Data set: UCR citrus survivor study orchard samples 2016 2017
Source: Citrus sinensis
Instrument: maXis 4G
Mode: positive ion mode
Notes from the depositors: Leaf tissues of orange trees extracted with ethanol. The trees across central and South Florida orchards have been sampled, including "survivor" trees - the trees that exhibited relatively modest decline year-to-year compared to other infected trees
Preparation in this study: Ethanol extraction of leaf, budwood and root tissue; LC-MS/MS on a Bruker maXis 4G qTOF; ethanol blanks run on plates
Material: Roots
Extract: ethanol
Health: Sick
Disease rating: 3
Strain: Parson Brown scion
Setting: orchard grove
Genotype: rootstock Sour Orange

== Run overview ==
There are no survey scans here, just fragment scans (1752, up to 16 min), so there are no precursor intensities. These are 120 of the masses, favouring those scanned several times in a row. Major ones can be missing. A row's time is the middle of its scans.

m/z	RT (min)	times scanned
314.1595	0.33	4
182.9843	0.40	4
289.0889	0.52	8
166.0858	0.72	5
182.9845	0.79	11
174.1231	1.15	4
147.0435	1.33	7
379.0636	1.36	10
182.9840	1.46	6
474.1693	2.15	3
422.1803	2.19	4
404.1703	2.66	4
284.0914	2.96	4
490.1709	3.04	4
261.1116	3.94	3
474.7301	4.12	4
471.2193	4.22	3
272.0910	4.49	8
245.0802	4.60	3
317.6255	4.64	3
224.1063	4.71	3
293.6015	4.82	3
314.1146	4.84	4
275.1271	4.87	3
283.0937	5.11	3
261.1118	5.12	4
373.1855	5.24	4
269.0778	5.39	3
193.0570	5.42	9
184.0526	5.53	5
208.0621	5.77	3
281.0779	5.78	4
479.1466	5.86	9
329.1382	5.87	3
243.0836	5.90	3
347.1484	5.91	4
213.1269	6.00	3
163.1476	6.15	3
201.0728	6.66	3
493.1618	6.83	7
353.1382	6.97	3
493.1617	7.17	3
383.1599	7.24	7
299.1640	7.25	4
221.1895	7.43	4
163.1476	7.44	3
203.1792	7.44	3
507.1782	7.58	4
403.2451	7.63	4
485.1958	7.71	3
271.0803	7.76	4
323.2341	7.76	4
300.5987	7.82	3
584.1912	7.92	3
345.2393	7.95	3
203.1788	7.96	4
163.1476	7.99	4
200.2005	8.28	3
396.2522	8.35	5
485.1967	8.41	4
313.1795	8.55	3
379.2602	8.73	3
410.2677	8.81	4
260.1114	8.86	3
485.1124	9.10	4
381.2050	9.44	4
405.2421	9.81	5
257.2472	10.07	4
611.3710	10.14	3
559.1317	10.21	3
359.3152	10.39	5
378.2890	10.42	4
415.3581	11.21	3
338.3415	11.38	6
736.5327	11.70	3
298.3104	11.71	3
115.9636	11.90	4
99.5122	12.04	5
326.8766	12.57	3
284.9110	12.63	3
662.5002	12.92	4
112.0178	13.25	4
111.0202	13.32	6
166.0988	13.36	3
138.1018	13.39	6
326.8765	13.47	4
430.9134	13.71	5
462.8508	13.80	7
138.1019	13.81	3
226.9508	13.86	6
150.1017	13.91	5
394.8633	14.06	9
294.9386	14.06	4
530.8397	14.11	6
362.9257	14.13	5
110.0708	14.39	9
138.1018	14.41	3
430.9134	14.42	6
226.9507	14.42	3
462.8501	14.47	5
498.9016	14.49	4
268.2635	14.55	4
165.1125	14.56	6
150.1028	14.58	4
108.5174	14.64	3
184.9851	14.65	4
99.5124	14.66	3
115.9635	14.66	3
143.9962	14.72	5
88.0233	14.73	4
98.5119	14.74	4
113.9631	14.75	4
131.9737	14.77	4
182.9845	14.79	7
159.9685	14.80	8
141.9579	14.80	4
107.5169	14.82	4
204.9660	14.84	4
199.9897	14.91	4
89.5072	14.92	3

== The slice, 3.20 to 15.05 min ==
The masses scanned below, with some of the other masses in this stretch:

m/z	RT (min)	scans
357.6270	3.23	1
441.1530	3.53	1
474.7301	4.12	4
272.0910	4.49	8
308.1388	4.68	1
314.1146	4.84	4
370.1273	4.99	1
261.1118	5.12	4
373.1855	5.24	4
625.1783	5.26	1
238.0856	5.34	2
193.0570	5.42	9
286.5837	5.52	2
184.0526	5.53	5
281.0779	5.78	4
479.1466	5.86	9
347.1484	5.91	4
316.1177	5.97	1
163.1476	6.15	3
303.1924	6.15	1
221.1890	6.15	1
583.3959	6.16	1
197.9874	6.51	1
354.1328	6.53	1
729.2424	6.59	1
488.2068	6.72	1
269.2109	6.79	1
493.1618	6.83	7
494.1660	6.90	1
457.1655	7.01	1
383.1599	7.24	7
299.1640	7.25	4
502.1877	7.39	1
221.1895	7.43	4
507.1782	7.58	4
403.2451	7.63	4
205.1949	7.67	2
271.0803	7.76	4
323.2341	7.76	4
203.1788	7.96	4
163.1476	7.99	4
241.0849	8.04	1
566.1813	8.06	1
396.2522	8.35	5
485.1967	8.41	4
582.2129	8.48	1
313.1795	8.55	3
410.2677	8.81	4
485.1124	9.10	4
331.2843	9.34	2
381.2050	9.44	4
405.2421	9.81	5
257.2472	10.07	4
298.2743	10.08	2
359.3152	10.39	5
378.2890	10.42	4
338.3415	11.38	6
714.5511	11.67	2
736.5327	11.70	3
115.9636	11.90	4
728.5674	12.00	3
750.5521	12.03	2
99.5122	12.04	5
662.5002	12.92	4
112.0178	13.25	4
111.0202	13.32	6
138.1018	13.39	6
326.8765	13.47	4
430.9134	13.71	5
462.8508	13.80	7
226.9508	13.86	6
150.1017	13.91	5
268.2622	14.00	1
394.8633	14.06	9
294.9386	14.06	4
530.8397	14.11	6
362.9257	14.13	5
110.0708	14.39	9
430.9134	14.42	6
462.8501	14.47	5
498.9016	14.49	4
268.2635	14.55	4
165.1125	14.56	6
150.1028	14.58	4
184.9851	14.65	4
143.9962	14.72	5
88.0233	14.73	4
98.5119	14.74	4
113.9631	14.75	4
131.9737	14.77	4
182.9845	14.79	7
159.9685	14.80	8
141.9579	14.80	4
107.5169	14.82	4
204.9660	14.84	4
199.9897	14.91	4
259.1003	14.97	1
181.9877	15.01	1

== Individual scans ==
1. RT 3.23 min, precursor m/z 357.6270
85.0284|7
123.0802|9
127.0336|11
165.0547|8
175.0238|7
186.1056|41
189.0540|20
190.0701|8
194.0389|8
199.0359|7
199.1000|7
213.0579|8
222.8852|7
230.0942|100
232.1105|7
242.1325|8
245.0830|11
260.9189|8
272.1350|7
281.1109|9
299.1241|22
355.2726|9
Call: Low-mass fragments fit 85.0284 C4H5O2+.

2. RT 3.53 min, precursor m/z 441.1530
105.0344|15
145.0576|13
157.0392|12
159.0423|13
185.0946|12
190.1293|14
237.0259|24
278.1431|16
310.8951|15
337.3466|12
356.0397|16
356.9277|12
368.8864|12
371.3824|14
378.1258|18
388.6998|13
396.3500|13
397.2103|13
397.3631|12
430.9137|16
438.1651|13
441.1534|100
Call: Ion formula probably C22H26NaO8+. This ion alone may not settle the call. Some main peaks are unassigned, so the spectrum may be mixed.

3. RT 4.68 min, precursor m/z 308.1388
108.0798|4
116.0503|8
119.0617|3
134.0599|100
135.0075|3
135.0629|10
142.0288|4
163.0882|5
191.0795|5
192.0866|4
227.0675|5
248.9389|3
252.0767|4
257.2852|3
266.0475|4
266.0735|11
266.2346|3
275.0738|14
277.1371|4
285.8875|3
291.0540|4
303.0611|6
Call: Likely formula C18H17N3O2 ([M+H]+, ion C18H18N3O2+). Estimated probability 0.92.
Ranked candidates for C18H17N3O2 [M+H]+: Anitrazafen, COc1ccc(-c2nnc(C)nc2-c2ccc(OC)cc2)cc1, p=0.35 | CNc1ccccc1C(=O)NCC(=O)c1c[nH]c2ccccc12 (in silico), p=0.07 | none of these, p=0.58
Peak formulas, by exact mass: m/z 116.0503 C8H6N+ | m/z 134.0599 C8H8NO+ | m/z 191.0795 C10H11N2O2+

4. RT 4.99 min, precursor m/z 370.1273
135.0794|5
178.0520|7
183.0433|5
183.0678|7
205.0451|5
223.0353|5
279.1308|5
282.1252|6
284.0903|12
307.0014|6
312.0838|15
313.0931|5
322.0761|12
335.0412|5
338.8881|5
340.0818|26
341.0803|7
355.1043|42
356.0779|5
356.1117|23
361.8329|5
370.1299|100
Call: Ion formula probably C20H20NO6+. Estimated probability 0.58.
Peak formulas, by exact mass: m/z 135.0794 C9H11O+ | m/z 183.0433 C12H7O2+ | m/z 284.0903 C16H14NO4+ | m/z 312.0838 C17H14NO5+ | m/z 340.0818 C18H14NO6+ | m/z 356.1117 C19H18NO6+ | m/z 370.1299 C20H20NO6+ (precursor)

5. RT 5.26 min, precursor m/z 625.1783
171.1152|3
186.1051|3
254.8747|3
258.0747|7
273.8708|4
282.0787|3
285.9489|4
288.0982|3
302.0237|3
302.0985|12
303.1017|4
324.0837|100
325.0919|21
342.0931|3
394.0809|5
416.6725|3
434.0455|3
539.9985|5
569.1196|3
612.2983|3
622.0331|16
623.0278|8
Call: The ion is C32H30N2NaO10+. Estimated probability 0.98.

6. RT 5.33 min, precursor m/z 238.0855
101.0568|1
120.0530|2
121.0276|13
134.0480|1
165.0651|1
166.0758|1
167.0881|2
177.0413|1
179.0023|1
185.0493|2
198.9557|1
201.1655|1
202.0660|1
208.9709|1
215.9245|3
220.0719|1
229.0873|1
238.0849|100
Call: Ion formula probably C15H12NO2+. A better scan would help confirm this. Estimated probability 0.80.
Peak formulas, by exact mass: m/z 121.0276 C7H5O2+ | m/z 202.0660 C15H8N+ | m/z 238.0849 C15H12NO2+ (precursor)

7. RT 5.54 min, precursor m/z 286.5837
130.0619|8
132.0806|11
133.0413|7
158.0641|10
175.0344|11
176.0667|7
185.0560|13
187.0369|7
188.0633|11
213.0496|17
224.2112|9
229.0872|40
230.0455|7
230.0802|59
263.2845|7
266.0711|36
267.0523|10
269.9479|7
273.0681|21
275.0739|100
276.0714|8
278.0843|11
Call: Unknown.

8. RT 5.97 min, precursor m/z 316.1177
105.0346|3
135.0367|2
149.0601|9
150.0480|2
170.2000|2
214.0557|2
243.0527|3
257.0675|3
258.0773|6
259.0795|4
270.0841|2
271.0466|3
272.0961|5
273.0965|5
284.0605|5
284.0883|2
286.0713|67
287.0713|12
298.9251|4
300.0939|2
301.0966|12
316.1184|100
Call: Likely formula C17H17NO5 ([M+H]+, ion C17H18NO5+). Estimated probability 0.95.
Peak formulas, by exact mass: m/z 105.0346 C7H5O+ | m/z 149.0601 C9H9O2+ | m/z 258.0773 C14H12NO4+ | m/z 286.0713 C15H12NO5+ | m/z 316.1184 C17H18NO5+ (precursor)

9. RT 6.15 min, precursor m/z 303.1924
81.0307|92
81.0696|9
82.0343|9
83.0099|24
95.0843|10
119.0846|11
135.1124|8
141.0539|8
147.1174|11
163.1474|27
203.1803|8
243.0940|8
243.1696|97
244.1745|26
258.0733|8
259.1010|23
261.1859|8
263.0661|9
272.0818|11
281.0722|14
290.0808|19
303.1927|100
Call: Likely formula C17H28O3 ([M+Na]+, ion C17H28NaO3+). Estimated probability 0.81.
Peak formulas, by exact mass: m/z 81.0307 C3H6NaO+ | m/z 81.0696 C6H9+ | m/z 83.0099 C2H4NaO2+ | m/z 119.0846 C9H11+ | m/z 141.0539 C7H9O3+ | m/z 147.1174 C11H15+ | m/z 163.1474 C12H19+ | m/z 203.1803 C15H23+ | m/z 243.1696 C15H24NaO+ | m/z 261.1859 C17H25O2+ | m/z 303.1927 C17H28NaO3+ (precursor)

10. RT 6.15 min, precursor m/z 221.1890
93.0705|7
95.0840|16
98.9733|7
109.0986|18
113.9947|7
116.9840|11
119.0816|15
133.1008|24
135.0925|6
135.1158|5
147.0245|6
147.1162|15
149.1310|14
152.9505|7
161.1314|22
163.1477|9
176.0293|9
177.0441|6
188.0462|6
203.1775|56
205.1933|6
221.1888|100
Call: The ion is C15H25O+. Estimated probability 1.00.
Peak formulas, by exact mass: m/z 93.0705 C7H9+ | m/z 95.0840 C7H11+ | m/z 133.1008 C10H13+ | m/z 135.1158 C10H15+ | m/z 147.1162 C11H15+ | m/z 149.1310 C11H17+ | m/z 161.1314 C12H17+ | m/z 163.1477 C12H19+ | m/z 203.1775 C15H23+ | m/z 221.1888 C15H25O+ (precursor)

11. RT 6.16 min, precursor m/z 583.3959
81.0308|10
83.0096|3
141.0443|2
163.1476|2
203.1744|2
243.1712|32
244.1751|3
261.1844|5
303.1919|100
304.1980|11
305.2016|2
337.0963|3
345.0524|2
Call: Appears at about the same time as scan 9, and together they fit one molecule, C17H28O3, as [M+Na]+ there and [2M+Na]+ here. The ion is then C34H56NaO6+.
Peak formulas, by exact mass: m/z 81.0308 C3H6NaO+ | m/z 243.1712 C15H24NaO+ | m/z 303.1919 C17H28NaO3+

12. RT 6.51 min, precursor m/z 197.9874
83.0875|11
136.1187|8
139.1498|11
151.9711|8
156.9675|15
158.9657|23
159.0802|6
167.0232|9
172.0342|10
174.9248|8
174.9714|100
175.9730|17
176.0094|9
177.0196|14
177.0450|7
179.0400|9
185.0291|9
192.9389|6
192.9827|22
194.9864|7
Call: Likely inorganic or metal-containing ion. A better scan would help confirm this. Estimated probability 0.73.

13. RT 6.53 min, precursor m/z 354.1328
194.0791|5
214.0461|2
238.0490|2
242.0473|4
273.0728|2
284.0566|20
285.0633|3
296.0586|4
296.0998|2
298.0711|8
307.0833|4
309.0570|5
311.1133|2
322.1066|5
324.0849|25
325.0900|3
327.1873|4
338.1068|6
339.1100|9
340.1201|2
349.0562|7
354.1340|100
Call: The ion is C20H20NO5+. Estimated probability 1.00.
Peak formulas, by exact mass: m/z 238.0490 C14H8NO3+ | m/z 284.0566 C15H10NO5+ | m/z 298.0711 C16H12NO5+ | m/z 322.1066 C19H16NO4+ | m/z 324.0849 C18H14NO5+ | m/z 340.1201 C19H18NO5+ | m/z 354.1340 C20H20NO5+ (precursor)

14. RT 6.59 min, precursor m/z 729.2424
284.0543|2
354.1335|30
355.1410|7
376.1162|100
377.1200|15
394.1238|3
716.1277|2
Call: The ion is C40H38N2NaO10+. Estimated probability 0.92.

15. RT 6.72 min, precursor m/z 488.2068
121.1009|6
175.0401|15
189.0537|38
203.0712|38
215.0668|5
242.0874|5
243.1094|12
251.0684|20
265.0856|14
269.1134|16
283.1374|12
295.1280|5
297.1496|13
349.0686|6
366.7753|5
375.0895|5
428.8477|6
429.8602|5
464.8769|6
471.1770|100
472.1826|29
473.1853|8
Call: Likely formula C29H26O6 ([M+NH4]+, ion C29H30NO6+). Estimated probability 0.94.
Peak formulas, by exact mass: m/z 121.1009 C9H13+ | m/z 175.0401 C10H7O3+ | m/z 189.0537 C11H9O3+ | m/z 203.0712 C12H11O3+ | m/z 251.0684 C16H11O3+ | m/z 265.0856 C17H13O3+ | m/z 297.1496 C19H21O3+ | m/z 349.0686 C20H13O6+ | m/z 471.1770 C29H27O6+

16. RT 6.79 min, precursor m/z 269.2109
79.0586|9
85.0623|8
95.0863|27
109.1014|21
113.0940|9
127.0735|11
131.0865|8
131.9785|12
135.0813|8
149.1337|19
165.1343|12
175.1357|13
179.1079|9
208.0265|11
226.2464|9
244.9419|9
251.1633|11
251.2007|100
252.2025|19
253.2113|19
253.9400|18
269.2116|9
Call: The ion is C16H29O3+. Estimated probability 0.96.
Ranked candidates for C16H28O3 [M+H]+: NP45, CC1(C)CCCC2(C)C1CCC(C)(O)C2CC(=O)O, p=0.18 | Pseudopyronine A, CCCCCCC1=C(O)CC(CCCCC)OC1=O, p=0.03 | none of these, p=0.79
Peak formulas, by exact mass: m/z 95.0863 C7H11+ | m/z 109.1014 C8H13+ | m/z 131.0865 C10H11+ | m/z 135.0813 C9H11O+ | m/z 149.1337 C11H17+ | m/z 251.2007 C16H27O2+ | m/z 269.2116 C16H29O3+ (precursor)

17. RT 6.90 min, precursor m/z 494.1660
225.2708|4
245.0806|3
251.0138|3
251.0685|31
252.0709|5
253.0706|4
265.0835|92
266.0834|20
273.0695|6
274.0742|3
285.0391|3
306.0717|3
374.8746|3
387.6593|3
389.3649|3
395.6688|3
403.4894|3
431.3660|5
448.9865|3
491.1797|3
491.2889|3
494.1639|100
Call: Likely formula C29H26O6 ([M+Na]+, ion C29H26NaO6+). What was isolated is the M+1 isotope of that ion. Estimated probability 0.76.

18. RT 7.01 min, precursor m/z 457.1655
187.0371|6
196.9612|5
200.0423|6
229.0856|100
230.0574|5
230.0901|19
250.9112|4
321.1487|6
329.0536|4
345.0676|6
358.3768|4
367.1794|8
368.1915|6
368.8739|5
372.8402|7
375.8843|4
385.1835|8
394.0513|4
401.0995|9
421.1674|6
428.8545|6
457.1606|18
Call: Possibly a dimer of the ion at 229.0856.

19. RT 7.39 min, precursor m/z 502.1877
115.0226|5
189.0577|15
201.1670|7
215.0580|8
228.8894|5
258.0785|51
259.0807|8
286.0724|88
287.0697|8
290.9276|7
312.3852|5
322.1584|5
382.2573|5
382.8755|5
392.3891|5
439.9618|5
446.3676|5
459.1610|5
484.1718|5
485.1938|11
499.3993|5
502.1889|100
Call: Formula candidates: C24H33NNaO7S+, score 0.11.

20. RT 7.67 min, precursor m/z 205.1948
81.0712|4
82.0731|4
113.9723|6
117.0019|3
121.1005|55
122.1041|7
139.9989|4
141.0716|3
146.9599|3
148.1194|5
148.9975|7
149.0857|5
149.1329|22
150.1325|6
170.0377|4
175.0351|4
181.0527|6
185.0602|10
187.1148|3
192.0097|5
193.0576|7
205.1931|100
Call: The ion is C15H25+. Estimated probability 0.98.
Peak formulas, by exact mass: m/z 121.1005 C9H13+ | m/z 149.1329 C11H17+ | m/z 205.1931 C15H25+ (precursor)

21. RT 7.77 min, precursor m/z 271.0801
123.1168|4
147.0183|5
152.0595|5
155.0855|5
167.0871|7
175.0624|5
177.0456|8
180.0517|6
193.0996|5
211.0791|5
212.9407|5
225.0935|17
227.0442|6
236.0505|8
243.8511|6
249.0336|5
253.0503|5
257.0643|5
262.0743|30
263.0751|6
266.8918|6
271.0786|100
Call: Low-mass fragments fit 155.0855 C12H11+.

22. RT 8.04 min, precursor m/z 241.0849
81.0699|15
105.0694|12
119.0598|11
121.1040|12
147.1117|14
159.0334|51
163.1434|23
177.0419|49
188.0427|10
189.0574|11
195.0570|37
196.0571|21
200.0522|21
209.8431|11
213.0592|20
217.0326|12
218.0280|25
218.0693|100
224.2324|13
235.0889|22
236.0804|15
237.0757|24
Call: Low-mass fragments fit 147.1117 C6H15N2O2+, 81.0699 C6H9+.

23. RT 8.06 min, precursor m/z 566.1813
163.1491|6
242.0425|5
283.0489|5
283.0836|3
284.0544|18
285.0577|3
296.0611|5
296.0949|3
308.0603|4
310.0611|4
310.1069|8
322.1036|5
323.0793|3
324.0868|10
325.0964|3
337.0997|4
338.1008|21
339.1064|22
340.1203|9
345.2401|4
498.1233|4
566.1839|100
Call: Likely formula C33H27NO8 ([M+H]+, ion C33H28NO8+). Estimated probability 0.93.
Peak formulas, by exact mass: m/z 242.0425 C13H8NO4+ | m/z 284.0544 C15H10NO5+ | m/z 310.1069 C18H16NO4+ | m/z 324.0868 C18H14NO5+ | m/z 338.1008 C19H16NO5+ | m/z 339.1064 C16H19O8+ | m/z 340.1203 C19H18NO5+ | m/z 566.1839 C33H28NO8+ (precursor)

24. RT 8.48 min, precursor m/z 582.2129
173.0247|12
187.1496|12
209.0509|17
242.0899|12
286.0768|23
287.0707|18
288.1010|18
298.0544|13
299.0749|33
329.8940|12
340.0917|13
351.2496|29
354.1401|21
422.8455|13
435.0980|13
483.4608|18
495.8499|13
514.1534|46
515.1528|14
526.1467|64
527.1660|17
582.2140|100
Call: Losses from the precursor: C4H8 to 526.1467, C5H8 to 514.1534. Formula candidates: C34H32NO8+, score 0.21.

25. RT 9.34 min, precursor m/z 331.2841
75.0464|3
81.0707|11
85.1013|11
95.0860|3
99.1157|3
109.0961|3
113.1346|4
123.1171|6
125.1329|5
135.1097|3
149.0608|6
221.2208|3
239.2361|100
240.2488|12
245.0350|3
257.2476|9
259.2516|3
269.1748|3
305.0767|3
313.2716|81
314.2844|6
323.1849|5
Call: C19H38O4, [M+H]+: MG 16:0 or an isomer (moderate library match). Ambiguous: Ceratodictyol fits too.
Peak formulas, by exact mass: m/z 81.0707 C6H9+ | m/z 85.1013 C6H13+ | m/z 95.0860 C7H11+ | m/z 123.1171 C9H15+ | m/z 239.2361 C16H31O+ | m/z 257.2476 C16H33O2+ | m/z 313.2716 C19H37O3+

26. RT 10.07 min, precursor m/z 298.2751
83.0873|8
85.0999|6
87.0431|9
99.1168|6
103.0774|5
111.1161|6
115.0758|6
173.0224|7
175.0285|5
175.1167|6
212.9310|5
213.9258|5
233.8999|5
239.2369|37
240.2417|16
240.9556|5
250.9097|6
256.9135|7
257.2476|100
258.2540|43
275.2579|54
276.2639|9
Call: The ion is C18H36NO2+. Estimated probability 0.95.
Peak formulas, by exact mass: m/z 85.0999 C6H13+ | m/z 87.0431 C4H7O2+ | m/z 99.1168 C7H15+ | m/z 111.1161 C8H15+ | m/z 115.0758 C6H11O2+ | m/z 239.2369 C16H31O+ | m/z 257.2476 C16H33O2+

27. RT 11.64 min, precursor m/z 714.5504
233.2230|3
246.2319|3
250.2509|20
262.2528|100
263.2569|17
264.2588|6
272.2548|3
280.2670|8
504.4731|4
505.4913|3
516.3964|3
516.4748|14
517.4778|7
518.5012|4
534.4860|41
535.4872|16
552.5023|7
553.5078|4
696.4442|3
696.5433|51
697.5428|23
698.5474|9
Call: Tentatively the lipid HexCer 34:2;O3 (C40H75NO9, [M+H]+). Estimated probability 0.51.
Peak formulas, by exact mass: m/z 250.2509 C17H32N+ | m/z 262.2528 C18H32N+ | m/z 516.4748 C34H62NO2+ | m/z 534.4860 C34H64NO3+ | m/z 552.5023 C34H66NO4+ | m/z 696.5433 C40H74NO8+

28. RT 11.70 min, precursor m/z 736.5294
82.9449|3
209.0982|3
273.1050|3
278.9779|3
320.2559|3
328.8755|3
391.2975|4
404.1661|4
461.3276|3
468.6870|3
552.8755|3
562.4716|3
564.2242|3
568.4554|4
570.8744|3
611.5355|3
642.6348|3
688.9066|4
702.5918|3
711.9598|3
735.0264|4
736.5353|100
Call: Elutes with scan 27, and together they fit one molecule, C40H75NO9, as [M+H]+ there and [M+Na]+ here. So this ion is probably C40H75NNaO9+.

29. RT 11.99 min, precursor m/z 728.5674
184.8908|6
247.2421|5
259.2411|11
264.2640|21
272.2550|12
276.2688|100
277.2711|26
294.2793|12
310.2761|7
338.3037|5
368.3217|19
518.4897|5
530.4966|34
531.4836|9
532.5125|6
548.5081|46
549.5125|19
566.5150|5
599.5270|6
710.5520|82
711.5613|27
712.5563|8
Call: Lipid HexCer 35:2;O3 (C41H77NO9, [M+H]+); chains and positions are not fixed. Estimated probability 0.94.
Peak formulas, by exact mass: m/z 247.2421 C18H31+ | m/z 259.2411 C19H31+ | m/z 276.2688 C19H34N+ | m/z 294.2793 C19H36NO+ | m/z 310.2761 C19H36NO2+ | m/z 338.3037 C21H40NO2+ | m/z 518.4897 C34H64NO2+ | m/z 530.4966 C35H64NO2+ | m/z 532.5125 C35H66NO2+ | m/z 566.5150 C35H68NO4+ | m/z 599.5270 C36H71O6+ | m/z 710.5520 C41H76NO8+

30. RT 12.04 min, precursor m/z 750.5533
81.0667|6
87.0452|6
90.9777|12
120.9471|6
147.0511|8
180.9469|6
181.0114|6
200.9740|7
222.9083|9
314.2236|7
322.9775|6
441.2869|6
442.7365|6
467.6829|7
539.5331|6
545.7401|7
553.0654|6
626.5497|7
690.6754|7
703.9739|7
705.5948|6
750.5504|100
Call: Elutes with scan 29, and together they fit one molecule, C41H77NO9, as [M+H]+ there and [M+Na]+ here. The ion is then C41H77NNaO9+.

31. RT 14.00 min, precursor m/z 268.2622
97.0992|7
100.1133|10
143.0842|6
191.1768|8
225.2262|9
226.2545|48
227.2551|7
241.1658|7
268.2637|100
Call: The ion is C17H34NO+. Estimated probability 0.97.
Ranked candidates for C17H33NO [M+H]+: CCCCC=CCCCCCCCCCNC(C)=O (in silico), p=0.17 | none of these, p=0.83
Peak formulas, by exact mass: m/z 100.1133 C6H14N+ | m/z 226.2545 C15H32N+ | m/z 268.2637 C17H34NO+ (precursor)

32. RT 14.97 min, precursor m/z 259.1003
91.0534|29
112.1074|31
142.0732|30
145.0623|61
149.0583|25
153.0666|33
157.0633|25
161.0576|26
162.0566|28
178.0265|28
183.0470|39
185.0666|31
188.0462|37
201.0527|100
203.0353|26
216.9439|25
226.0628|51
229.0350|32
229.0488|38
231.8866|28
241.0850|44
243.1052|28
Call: Unassigned.

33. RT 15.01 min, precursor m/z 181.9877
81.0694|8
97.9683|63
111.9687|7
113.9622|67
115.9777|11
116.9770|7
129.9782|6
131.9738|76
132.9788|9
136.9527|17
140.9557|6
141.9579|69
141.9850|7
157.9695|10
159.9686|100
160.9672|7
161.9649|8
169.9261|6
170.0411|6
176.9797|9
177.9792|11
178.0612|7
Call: Likely inorganic or metal-containing ion. A better scan would help confirm this. Estimated probability 0.74.

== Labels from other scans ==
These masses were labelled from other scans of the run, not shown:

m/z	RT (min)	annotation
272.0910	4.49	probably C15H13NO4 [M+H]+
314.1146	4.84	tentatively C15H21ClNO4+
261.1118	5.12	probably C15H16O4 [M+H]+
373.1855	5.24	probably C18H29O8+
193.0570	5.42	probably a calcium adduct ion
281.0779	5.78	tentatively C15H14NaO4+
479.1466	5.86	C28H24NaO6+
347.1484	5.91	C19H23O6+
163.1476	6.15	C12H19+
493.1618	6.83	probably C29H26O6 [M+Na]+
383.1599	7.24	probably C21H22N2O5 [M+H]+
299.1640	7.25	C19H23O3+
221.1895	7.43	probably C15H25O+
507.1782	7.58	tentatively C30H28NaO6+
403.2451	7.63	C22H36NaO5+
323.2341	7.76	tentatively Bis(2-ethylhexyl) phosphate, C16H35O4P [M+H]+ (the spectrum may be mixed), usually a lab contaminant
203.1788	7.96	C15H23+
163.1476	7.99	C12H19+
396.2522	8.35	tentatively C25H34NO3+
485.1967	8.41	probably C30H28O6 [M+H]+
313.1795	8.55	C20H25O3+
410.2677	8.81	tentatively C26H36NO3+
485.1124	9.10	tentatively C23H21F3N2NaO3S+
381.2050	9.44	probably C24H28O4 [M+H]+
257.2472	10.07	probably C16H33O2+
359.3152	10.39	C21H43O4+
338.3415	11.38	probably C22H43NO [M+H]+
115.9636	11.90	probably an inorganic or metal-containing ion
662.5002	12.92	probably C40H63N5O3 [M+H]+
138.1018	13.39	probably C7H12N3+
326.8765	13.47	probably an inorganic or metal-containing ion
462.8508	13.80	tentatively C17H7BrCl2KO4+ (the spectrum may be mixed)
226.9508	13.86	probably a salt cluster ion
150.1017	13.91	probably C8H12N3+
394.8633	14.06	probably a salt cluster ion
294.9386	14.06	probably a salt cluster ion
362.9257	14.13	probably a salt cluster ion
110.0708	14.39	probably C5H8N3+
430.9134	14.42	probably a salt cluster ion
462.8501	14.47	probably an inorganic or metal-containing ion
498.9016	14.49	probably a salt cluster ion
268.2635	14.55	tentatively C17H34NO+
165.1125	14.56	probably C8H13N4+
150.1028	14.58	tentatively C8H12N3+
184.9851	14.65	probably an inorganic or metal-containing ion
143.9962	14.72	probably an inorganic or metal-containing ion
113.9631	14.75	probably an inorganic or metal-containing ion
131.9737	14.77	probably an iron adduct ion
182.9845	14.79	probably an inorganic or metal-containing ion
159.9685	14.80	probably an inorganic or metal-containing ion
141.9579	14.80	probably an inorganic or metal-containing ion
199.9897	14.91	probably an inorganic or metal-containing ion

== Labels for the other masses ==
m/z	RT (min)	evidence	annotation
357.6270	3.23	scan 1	no label
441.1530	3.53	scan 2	tentatively C22H26NaO8+ (the spectrum may be mixed)
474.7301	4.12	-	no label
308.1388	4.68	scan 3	probably C18H17N3O2 [M+H]+
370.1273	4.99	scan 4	tentatively C20H20NO6+
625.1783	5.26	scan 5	C32H30N2NaO10+
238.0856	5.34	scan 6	tentatively C15H12NO2+
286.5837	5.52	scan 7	no label
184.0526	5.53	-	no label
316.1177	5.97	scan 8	probably C17H17NO5 [M+H]+
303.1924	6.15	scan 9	probably C17H28O3 [M+Na]+
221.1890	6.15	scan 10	C15H25O+
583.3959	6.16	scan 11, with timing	probably [2M+Na]+ of the molecule that gives 303.1924 (C17H28O3)
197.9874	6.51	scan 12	probably an inorganic or metal-containing ion
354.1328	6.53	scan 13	C20H20NO5+
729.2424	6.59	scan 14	C40H38N2NaO10+
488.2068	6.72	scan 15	probably C29H26O6 [M+NH4]+
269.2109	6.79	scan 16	C16H29O3+
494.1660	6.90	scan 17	perhaps an isotope peak of C29H26NaO6+
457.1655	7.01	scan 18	no label
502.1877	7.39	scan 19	no label
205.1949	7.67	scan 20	C15H25+
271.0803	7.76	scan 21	no label
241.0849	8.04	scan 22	no label
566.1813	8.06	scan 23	probably C33H27NO8 [M+H]+
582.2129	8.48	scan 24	no label
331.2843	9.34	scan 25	tentatively MG 16:0 or an isomer, C19H38O4 [M+H]+
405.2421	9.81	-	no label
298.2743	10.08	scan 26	C18H36NO2+
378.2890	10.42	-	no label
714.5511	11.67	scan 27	tentatively HexCer 34:2;O3, C40H75NO9 [M+H]+
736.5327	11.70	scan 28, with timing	probably [M+Na]+ of the molecule that gives 714.5511 (tentatively HexCer 34:2;O3)
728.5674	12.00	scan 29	HexCer 35:2;O3, C41H77NO9 [M+H]+
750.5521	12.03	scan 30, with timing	probably [M+Na]+ of the molecule that gives 728.5674 (HexCer 35:2;O3)
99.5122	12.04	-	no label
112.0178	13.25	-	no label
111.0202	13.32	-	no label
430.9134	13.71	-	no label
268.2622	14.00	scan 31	C17H34NO+
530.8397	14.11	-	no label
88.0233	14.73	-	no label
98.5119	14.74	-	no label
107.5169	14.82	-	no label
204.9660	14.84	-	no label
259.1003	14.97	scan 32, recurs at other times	no label (perhaps background, or a peak's tail)
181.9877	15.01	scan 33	probably an inorganic or metal-containing ion

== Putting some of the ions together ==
- At 6.15 min, 2 masses probably come from one molecule, C17H28O3: 303.1924 [M+Na]+ and 583.3959 [2M+Na]+.
- At 11.67 min, 2 masses probably come from one molecule, tentatively HexCer 34:2;O3 (C40H75NO9): 714.5511 [M+H]+ and 736.5327 [M+Na]+.
- At 12.00 min, 2 masses probably come from one molecule, HexCer 35:2;O3 (C41H77NO9): 728.5674 [M+H]+ and 750.5521 [M+Na]+.